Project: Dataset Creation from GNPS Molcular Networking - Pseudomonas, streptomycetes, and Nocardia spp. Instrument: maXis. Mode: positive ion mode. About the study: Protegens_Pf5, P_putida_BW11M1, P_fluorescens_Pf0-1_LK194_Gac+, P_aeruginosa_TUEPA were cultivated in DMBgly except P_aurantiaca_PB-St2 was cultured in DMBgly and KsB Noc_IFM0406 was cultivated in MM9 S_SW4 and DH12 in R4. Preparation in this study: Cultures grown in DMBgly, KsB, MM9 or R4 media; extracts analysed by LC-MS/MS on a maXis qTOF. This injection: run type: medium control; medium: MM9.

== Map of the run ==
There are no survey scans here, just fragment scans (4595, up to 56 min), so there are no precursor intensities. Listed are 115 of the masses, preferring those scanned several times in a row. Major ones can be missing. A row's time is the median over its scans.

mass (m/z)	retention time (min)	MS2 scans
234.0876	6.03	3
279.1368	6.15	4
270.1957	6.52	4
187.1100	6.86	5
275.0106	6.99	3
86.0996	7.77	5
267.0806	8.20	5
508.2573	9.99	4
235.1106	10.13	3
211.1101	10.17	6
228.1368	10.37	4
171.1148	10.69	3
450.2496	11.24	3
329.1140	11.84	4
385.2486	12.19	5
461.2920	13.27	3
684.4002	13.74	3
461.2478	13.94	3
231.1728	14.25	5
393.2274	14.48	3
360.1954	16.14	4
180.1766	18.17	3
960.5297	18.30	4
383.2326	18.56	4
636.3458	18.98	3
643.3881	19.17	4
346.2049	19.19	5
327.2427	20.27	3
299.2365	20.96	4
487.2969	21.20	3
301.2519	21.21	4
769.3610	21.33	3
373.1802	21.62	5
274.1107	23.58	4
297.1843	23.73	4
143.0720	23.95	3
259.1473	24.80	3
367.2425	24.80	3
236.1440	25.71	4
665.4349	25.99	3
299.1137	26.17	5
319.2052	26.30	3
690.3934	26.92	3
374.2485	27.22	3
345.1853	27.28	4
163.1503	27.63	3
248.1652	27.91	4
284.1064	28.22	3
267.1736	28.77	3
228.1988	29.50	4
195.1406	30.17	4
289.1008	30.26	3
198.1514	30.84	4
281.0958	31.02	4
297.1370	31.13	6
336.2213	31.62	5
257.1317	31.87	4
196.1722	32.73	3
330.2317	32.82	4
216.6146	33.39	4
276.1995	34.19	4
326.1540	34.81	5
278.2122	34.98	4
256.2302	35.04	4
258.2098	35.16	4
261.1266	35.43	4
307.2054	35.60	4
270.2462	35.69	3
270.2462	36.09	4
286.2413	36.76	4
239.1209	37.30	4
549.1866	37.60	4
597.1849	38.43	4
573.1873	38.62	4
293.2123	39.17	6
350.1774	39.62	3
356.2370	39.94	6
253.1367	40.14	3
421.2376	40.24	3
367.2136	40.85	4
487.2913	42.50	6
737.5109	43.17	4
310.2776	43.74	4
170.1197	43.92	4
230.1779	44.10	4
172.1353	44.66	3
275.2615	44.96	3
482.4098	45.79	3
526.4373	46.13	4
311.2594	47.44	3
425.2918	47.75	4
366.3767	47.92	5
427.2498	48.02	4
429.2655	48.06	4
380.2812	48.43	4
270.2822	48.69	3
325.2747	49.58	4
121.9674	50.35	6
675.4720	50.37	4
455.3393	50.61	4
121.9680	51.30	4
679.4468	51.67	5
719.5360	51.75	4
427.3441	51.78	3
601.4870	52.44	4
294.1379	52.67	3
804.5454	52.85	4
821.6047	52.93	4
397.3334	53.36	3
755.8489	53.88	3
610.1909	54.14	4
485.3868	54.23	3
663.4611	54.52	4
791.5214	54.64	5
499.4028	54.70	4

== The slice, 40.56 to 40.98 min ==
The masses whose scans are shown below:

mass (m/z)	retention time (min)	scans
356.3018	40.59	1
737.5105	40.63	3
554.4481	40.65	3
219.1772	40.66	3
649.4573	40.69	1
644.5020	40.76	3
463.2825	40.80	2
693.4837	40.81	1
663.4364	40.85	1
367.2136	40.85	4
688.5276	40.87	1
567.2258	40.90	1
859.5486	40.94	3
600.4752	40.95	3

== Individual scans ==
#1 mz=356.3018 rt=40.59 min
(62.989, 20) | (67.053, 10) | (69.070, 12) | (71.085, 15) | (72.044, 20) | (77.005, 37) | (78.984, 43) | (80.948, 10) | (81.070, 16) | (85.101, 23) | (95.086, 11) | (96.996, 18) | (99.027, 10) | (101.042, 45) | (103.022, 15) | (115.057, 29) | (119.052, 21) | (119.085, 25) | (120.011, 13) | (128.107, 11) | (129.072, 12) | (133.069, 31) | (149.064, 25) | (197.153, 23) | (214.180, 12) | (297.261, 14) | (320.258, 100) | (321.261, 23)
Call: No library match. Formula: undetermined. Low-mass fragments fit 128.107 C7H14NO+, 95.086 C7H11+, 85.101 C6H13+, 81.070 C6H9+, 72.044 C3H6NO+, 71.085 C5H11+, 69.070 C5H9+.

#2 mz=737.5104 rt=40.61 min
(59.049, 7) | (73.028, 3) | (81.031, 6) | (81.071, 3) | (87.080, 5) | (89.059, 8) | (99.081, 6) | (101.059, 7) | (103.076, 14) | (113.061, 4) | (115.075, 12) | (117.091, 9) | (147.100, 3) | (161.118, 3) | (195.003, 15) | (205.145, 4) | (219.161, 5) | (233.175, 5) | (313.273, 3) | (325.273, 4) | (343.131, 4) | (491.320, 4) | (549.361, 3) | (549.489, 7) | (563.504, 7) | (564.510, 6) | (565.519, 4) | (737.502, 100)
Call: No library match. Formula: undetermined. Low-mass fragments fit 117.091 C6H13O2+, 115.075 C6H11O2+, 103.076 C5H11O2+, 99.081 C6H11O+, 89.059 C4H9O2+, 81.071 C6H9+, 73.028 C3H5O2+, 59.049 C3H7O+. Commonly read as 89.059 (polyethylene glycol unit), though other structures fit.

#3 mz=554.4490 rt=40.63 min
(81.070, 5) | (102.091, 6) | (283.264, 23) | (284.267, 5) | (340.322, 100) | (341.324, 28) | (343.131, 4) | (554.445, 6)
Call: Ion formula C32H60NO6+; adduct and structure open. (p = 0.96).
Peaks: 554.445 = C32H60NO6+ (precursor); 340.322 = C21H42NO2+; 283.264 = C18H35O2+; 102.091 = C5H12NO+; 81.070 = C6H9+

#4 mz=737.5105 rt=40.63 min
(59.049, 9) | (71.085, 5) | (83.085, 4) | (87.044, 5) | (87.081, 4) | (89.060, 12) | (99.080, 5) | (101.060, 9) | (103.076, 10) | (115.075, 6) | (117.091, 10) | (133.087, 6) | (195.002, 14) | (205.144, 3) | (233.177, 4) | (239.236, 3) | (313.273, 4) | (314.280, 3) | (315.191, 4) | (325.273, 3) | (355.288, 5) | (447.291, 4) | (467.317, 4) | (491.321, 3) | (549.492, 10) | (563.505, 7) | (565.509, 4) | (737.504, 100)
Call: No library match. Formula: undetermined. Low-mass fragments fit 103.076 C5H11O2+, 101.060 C5H9O2+, 99.080 C6H11O+, 89.060 C4H9O2+, 87.081 C5H11O+, 87.044 C4H7O2+, 83.085 C6H11+, 71.085 C5H11+, 59.049 C3H7O+. Commonly read as 89.060 (polyethylene glycol unit), though other structures fit.

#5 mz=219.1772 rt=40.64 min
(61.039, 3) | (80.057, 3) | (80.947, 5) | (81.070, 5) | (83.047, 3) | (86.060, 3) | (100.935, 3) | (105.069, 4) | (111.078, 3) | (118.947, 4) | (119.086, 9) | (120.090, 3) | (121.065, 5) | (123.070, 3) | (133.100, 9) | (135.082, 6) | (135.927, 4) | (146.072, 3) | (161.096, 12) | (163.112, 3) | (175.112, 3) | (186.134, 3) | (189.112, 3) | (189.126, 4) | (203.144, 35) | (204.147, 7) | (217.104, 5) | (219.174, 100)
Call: Best ion formula, uncertain: C15H23O+. (p = 0.59).
Peaks: 219.174 = C15H23O+ (precursor); 203.144 = C14H19O+ loss of CH4; 175.112 = C12H15O+ loss of C3H8; 163.112 = C11H15O+ loss of C4H8; 161.096 = C11H13O+ loss of C4H10; 121.065 = C8H9O+ loss of C7H14; 119.086 = C9H11+; 105.069 = C8H9+; 81.070 = C6H9+

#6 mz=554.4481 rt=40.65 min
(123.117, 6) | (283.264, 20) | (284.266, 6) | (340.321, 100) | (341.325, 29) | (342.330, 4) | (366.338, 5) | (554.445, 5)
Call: Ion formula C32H60NO6+; adduct and structure open. (p = 0.96).
Peaks: 554.445 = C32H60NO6+ (precursor); 366.338 = C23H44NO2+; 340.321 = C21H42NO2+; 283.264 = C18H35O2+; 123.117 = C9H15+

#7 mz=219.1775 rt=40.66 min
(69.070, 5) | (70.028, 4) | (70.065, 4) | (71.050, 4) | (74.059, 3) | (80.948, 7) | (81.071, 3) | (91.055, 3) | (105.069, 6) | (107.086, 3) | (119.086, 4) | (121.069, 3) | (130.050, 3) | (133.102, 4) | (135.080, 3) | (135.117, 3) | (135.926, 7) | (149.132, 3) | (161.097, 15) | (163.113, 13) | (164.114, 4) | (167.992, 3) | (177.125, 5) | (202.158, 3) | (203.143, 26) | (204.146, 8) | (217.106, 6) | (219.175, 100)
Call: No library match. Formula: undetermined. Precursor loses C4H8 to 163.113.

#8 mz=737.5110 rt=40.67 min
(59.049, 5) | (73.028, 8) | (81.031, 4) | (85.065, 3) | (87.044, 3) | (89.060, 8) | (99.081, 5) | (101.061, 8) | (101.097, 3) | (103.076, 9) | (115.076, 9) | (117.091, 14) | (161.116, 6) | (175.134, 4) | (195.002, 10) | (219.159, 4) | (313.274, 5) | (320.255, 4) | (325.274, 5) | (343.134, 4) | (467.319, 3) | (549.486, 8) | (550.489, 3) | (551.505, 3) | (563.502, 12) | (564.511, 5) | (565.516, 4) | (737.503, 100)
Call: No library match. Formula: undetermined. Low-mass fragments fit 117.091 C6H13O2+, 115.076 C6H11O2+, 103.076 C5H11O2+, 101.097 C6H13O+, 99.081 C6H11O+, 89.060 C4H9O2+, 87.044 C4H7O2+, 85.065 C5H9O+, 73.028 C3H5O2+, 59.049 C3H7O+. Commonly read as 89.060 (polyethylene glycol unit), though other structures fit.

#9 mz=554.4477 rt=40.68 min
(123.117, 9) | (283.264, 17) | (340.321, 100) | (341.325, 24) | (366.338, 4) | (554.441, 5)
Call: Ion formula C32H60NO6+; adduct and structure open. (p = 0.96). Likely class: Fatty Acyls.
Peaks: 554.441 = C32H60NO6+ (precursor); 366.338 = C23H44NO2+; 340.321 = C21H42NO2+; 283.264 = C18H35O2+; 123.117 = C9H15+

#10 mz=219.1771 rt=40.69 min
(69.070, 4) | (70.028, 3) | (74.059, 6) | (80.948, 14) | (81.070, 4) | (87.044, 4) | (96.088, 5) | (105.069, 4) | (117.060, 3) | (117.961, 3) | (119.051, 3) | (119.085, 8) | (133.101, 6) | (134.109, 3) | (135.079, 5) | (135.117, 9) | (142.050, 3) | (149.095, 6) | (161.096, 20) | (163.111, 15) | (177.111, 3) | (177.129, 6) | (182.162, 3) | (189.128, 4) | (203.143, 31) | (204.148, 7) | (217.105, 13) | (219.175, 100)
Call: Best ion formula, uncertain: C15H23O+. (p = 0.86).
Peaks: 219.175 = C15H23O+ (precursor); 203.143 = C14H19O+ loss of CH4; 189.128 = C13H17O+ loss of C2H6; 163.111 = C11H15O+ loss of C4H8; 161.096 = C11H13O+ loss of C4H10; 149.095 = C10H13O+ loss of C5H10; 135.117 = C10H15+ loss of C5H8O; 133.101 = C10H13+ loss of C5H10O; 119.085 = C9H11+; 81.070 = C6H9+; 69.070 = C5H9+

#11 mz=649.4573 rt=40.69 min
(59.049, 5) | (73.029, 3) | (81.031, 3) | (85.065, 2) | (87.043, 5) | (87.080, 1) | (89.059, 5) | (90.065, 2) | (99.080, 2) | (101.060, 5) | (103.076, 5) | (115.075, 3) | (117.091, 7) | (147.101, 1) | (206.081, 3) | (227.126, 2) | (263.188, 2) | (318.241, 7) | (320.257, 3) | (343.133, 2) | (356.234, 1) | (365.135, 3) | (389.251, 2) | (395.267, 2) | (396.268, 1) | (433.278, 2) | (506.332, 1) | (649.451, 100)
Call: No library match. Formula: undetermined. Low-mass fragments fit 117.091 C6H13O2+, 103.076 C5H11O2+, 101.060 C5H9O2+, 99.080 C6H11O+, 89.059 C4H9O2+, 85.065 C5H9O+, 73.029 C3H5O2+, 59.049 C3H7O+. Commonly read as 89.059 (polyethylene glycol unit), though other structures fit.

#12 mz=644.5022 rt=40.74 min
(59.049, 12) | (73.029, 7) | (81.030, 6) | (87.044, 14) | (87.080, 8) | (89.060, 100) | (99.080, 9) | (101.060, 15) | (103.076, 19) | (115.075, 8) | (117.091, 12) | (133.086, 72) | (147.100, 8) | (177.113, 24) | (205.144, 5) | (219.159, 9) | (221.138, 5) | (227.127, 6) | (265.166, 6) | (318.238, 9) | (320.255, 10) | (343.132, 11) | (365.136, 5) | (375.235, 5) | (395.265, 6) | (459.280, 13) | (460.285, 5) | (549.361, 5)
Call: Best ion formula, uncertain: C32H70NO11+. A better scan would help confirm this. (p = 0.70).
Peaks: 459.280 = C20H43O11+; 221.138 = C10H21O5+; 219.159 = C11H23O4+; 205.144 = C10H21O4+; 177.113 = C8H17O4+; 133.086 = C6H13O3+; 117.091 = C6H13O2+; 115.075 = C6H11O2+; 103.076 = C5H11O2+; 101.060 = C5H9O2+; 99.080 = C6H11O+; 89.060 = C4H9O2+; 87.080 = C5H11O+; 87.044 = C4H7O2+; 73.029 = C3H5O2+; 59.049 = C3H7O+
Ranked candidates for C32H66O11 [M+NH4]+: CCCCCCCCCCCCOCCOCCOCCOCCOCCOCCOCCOCCOCCOCCO 0.27; something else 0.73

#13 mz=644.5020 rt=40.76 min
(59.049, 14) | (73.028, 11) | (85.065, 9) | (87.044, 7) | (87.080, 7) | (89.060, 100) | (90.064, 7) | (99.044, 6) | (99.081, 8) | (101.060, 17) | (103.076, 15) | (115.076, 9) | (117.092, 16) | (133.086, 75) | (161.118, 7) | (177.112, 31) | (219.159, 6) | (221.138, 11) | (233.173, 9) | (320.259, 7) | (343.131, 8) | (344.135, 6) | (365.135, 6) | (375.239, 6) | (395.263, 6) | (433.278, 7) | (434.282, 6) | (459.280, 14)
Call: Best ion formula, uncertain: C32H70NO11+. (p = 0.58).
Peaks: 459.280 = C20H43O11+; 320.259 = C20H34NO2+; 221.138 = C10H21O5+; 219.159 = C11H23O4+; 177.112 = C8H17O4+; 161.118 = C8H17O3+; 133.086 = C6H13O3+; 117.092 = C6H13O2+; 115.076 = C6H11O2+; 103.076 = C5H11O2+; 101.060 = C5H9O2+; 99.081 = C6H11O+; 99.044 = C5H7O2+; 89.060 = C4H9O2+; 87.080 = C5H11O+; 87.044 = C4H7O2+; 85.065 = C5H9O+; 73.028 = C3H5O2+; 59.049 = C3H7O+
Ranked candidates for C32H66O11 [M+NH4]+: CCCCCCCCCCCCOCCOCCOCCOCCOCCOCCOCCOCCOCCOCCO 0.38; something else 0.62

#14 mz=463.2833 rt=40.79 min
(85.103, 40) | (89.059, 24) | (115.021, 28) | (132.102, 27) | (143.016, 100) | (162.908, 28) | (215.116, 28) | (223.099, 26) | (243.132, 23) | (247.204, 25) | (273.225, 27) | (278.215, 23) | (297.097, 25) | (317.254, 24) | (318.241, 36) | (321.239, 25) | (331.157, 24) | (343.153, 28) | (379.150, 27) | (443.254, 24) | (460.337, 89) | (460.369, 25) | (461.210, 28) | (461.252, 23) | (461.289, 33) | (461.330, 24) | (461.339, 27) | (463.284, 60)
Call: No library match. Formula: undetermined. Low-mass fragments fit 132.102 C6H14NO2+, 89.059 C4H9O2+. Commonly read as 89.059 (polyethylene glycol unit), though other structures fit.

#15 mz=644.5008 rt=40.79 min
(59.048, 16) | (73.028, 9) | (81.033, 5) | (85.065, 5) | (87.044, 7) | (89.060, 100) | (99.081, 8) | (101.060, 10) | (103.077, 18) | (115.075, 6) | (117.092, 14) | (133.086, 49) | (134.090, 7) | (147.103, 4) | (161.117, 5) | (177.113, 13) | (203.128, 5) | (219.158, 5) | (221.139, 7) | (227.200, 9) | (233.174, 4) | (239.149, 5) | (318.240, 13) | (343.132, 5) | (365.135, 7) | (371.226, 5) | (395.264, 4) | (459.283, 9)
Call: C32H70NO11+; most likely C32H66O11 as [M+NH4]+. No structure assigned. (p = 0.75).
Peaks: 239.149 = C10H23O6+; 233.174 = C12H25O4+; 221.139 = C10H21O5+; 203.128 = C10H19O4+; 177.113 = C8H17O4+; 161.117 = C8H17O3+; 147.103 = C7H15O3+; 133.086 = C6H13O3+; 117.092 = C6H13O2+; 115.075 = C6H11O2+; 101.060 = C5H9O2+; 99.081 = C6H11O+; 89.060 = C4H9O2+; 87.044 = C4H7O2+; 85.065 = C5H9O+; 73.028 = C3H5O2+; 59.048 = C3H7O+
Ranked candidates for C32H66O11 [M+NH4]+: CCCCCCCCCCCCOCCOCCOCCOCCOCCOCCOCCOCCOCCOCCO 0.43; something else 0.57

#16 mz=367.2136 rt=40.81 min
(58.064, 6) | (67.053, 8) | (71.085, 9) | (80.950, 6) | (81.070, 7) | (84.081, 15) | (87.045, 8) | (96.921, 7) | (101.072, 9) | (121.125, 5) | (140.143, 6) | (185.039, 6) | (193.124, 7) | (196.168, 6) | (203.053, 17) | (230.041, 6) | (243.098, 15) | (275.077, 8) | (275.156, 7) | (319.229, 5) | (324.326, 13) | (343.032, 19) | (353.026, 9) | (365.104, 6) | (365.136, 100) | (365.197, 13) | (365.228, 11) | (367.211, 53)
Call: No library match. Formula: undetermined. Low-mass fragments fit 101.072 C4H9N2O+, 84.081 C5H10N+, 81.070 C6H9+, 71.085 C5H11+. Commonly read as 84.081 (lysine or pipecolate immonium), though other structures fit.

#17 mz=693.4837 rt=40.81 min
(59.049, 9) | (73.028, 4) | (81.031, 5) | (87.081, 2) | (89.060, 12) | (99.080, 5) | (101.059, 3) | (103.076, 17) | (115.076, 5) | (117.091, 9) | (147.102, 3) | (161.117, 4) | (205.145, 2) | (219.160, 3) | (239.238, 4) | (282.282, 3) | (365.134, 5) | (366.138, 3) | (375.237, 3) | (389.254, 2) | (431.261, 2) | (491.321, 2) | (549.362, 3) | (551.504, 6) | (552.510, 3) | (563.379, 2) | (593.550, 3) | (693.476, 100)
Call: Best ion formula, uncertain: C34H70NaO12+. This ion alone may not settle the call. (p = 0.70).
Peaks: 693.476 = C34H70NaO12+ (precursor); 563.379 = C27H56NaO10+; 549.362 = C26H54NaO10+; 491.321 = C23H48NaO9+; 431.261 = C20H40NaO8+; 219.160 = C11H23O4+; 161.117 = C8H17O3+; 147.102 = C7H15O3+; 117.091 = C6H13O2+; 115.076 = C6H11O2+; 103.076 = C5H11O2+; 101.059 = C5H9O2+; 99.080 = C6H11O+; 89.060 = C4H9O2+; 87.081 = C5H11O+; 81.031 = C3H6NaO+; 73.028 = C3H5O2+; 59.049 = C3H7O+

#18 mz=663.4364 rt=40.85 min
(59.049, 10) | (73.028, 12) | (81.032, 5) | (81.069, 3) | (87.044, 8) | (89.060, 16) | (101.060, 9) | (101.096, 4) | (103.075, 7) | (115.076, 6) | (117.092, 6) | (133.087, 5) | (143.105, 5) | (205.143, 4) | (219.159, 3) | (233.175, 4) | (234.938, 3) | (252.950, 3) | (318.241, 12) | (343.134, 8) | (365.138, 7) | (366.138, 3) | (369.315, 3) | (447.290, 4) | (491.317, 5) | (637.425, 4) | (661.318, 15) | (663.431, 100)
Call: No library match. Formula: undetermined. Low-mass fragments fit 115.076 C6H11O2+, 103.075 C5H11O2+, 101.060 C5H9O2+, 89.060 C4H9O2+, 87.044 C4H7O2+, 73.028 C3H5O2+, 59.049 C3H7O+. Commonly read as 89.060 (polyethylene glycol unit), though other structures fit.

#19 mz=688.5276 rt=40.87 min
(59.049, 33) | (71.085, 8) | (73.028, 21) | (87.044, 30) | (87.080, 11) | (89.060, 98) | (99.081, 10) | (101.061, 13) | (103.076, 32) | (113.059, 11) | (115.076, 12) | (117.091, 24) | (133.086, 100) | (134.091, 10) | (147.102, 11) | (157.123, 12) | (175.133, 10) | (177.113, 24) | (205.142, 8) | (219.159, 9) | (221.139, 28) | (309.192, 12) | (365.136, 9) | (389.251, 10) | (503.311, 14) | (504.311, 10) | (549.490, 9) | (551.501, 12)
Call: C34H74NO12+; most likely C34H70O12 as [M+NH4]+. No structure assigned. (p = 0.75).
Peaks: 309.192 = C14H29O7+; 221.139 = C10H21O5+; 219.159 = C11H23O4+; 177.113 = C8H17O4+; 175.133 = C9H19O3+; 157.123 = C9H17O2+; 147.102 = C7H15O3+; 133.086 = C6H13O3+; 117.091 = C6H13O2+; 115.076 = C6H11O2+; 113.059 = C6H9O2+; 103.076 = C5H11O2+; 99.081 = C6H11O+; 89.060 = C4H9O2+; 87.080 = C5H11O+; 87.044 = C4H7O2+; 73.028 = C3H5O2+; 71.085 = C5H11+; 59.049 = C3H7O+
Ranked candidates for C34H70O12 [M+NH4]+: CCCCCCCCCCCCOCCOCCOCCOCCOCCOCCOCCOCCOCCOCCOCCO 0.20; CCCCCCCOCCOCCOCCOCCOCCOCCOCCOCCOCCOCCOCCOCCCCC 0.03; something else 0.77

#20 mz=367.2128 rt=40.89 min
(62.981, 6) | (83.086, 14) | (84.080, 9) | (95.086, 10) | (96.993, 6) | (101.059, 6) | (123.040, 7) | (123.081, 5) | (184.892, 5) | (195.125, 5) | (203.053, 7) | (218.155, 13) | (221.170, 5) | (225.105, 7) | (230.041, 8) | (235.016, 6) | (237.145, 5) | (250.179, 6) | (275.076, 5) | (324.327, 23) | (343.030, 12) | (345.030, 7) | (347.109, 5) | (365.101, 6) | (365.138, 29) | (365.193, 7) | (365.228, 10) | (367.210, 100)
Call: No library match. Formula: undetermined. Low-mass fragments fit 123.081 C8H11O+, 101.059 C5H9O2+, 84.080 C5H10N+, 83.086 C6H11+. Commonly read as 84.080 (lysine or pipecolate immonium), though other structures fit.

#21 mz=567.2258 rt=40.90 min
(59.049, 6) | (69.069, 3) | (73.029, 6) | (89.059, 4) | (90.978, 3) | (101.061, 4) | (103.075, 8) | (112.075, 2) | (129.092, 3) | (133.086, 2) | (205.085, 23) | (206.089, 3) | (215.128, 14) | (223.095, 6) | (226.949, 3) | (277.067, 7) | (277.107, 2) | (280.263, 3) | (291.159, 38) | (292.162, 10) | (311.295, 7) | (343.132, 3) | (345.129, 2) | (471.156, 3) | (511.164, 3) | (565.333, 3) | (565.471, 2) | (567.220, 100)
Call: Best ion formula, uncertain: C29H36NaO10+. (p = 0.83).
Peaks: 567.220 = C29H36NaO10+ (precursor); 291.159 = C17H23O4+; 277.107 = C15H17O5+; 223.095 = C10H16NaO4+; 215.128 = C11H19O4+; 133.086 = C6H13O3+; 129.092 = C7H13O2+; 103.075 = C5H11O2+; 101.061 = C5H9O2+; 73.029 = C3H5O2+; 59.049 = C3H7O+

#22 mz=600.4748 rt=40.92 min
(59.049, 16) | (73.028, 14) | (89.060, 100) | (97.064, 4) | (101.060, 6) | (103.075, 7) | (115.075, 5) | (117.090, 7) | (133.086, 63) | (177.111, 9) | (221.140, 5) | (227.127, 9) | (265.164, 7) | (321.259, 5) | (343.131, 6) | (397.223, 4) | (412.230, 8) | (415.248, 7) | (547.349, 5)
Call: [M+NH4]+ of C30H62O10; probably Polidocanol, CCCCCCCCCCCCOCCOCCOCCOCCOCCOCCOCCOCCOCCO or a near isomer. (p = 0.78).
Peaks: 321.259 = C24H33+; 265.164 = C12H25O6+; 227.127 = C12H19O4+; 133.086 = C6H13O3+; 117.090 = C6H13O2+; 115.075 = C6H11O2+; 103.075 = C5H11O2+; 101.060 = C5H9O2+; 97.064 = C6H9O+; 89.060 = C4H9O2+; 73.028 = C3H5O2+; 59.049 = C3H7O+

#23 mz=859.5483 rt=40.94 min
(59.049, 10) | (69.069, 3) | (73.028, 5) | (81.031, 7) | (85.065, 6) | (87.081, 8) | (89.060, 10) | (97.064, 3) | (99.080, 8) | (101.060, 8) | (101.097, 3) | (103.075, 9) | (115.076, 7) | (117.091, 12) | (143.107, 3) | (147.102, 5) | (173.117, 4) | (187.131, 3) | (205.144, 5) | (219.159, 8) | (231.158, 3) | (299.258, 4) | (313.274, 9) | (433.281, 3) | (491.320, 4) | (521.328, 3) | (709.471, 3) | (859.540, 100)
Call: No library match. Formula: undetermined. Low-mass fragments fit 173.117 C9H17O3+, 147.102 C7H15O3+, 143.107 C8H15O2+, 117.091 C6H13O2+, 115.076 C6H11O2+, 103.075 C5H11O2+, 101.060 C5H9O2+, 99.080 C6H11O+, 89.060 C4H9O2+, 87.081 C5H11O+, 85.065 C5H9O+, 73.028 C3H5O2+, 59.049 C3H7O+. Commonly read as 89.060 (polyethylene glycol unit), though other structures fit.

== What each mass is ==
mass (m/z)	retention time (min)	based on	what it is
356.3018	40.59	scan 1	not assigned
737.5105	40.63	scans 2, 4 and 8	not assigned
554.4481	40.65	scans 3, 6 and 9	C32H60NO6+
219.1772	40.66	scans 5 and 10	tentatively C15H23O+
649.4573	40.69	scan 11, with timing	probably [M+Na]+ of the molecule that gives 644.5020 (C32H66O11)
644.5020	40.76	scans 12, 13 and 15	probably C32H66O11 [M+NH4]+
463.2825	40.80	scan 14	not assigned
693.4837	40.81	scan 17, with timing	probably [M+Na]+ of the molecule that gives 688.5276 (C34H70O12)
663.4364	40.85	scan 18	not assigned
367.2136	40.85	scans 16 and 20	not assigned
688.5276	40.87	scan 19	probably C34H70O12 [M+NH4]+
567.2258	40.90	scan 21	tentatively C29H36NaO10+
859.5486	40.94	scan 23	not assigned
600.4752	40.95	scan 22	likely Polidocanol or an isomer, C30H62O10 [M+NH4]+, usually a lab contaminant

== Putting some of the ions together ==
- At 40.76 min, 2 masses probably come from one molecule, C32H66O11: 644.5020 [M+NH4]+ and 649.4573 [M+Na]+.
- At 40.87 min, 2 masses probably come from one molecule, C34H70O12: 688.5276 [M+NH4]+ and 693.4837 [M+Na]+.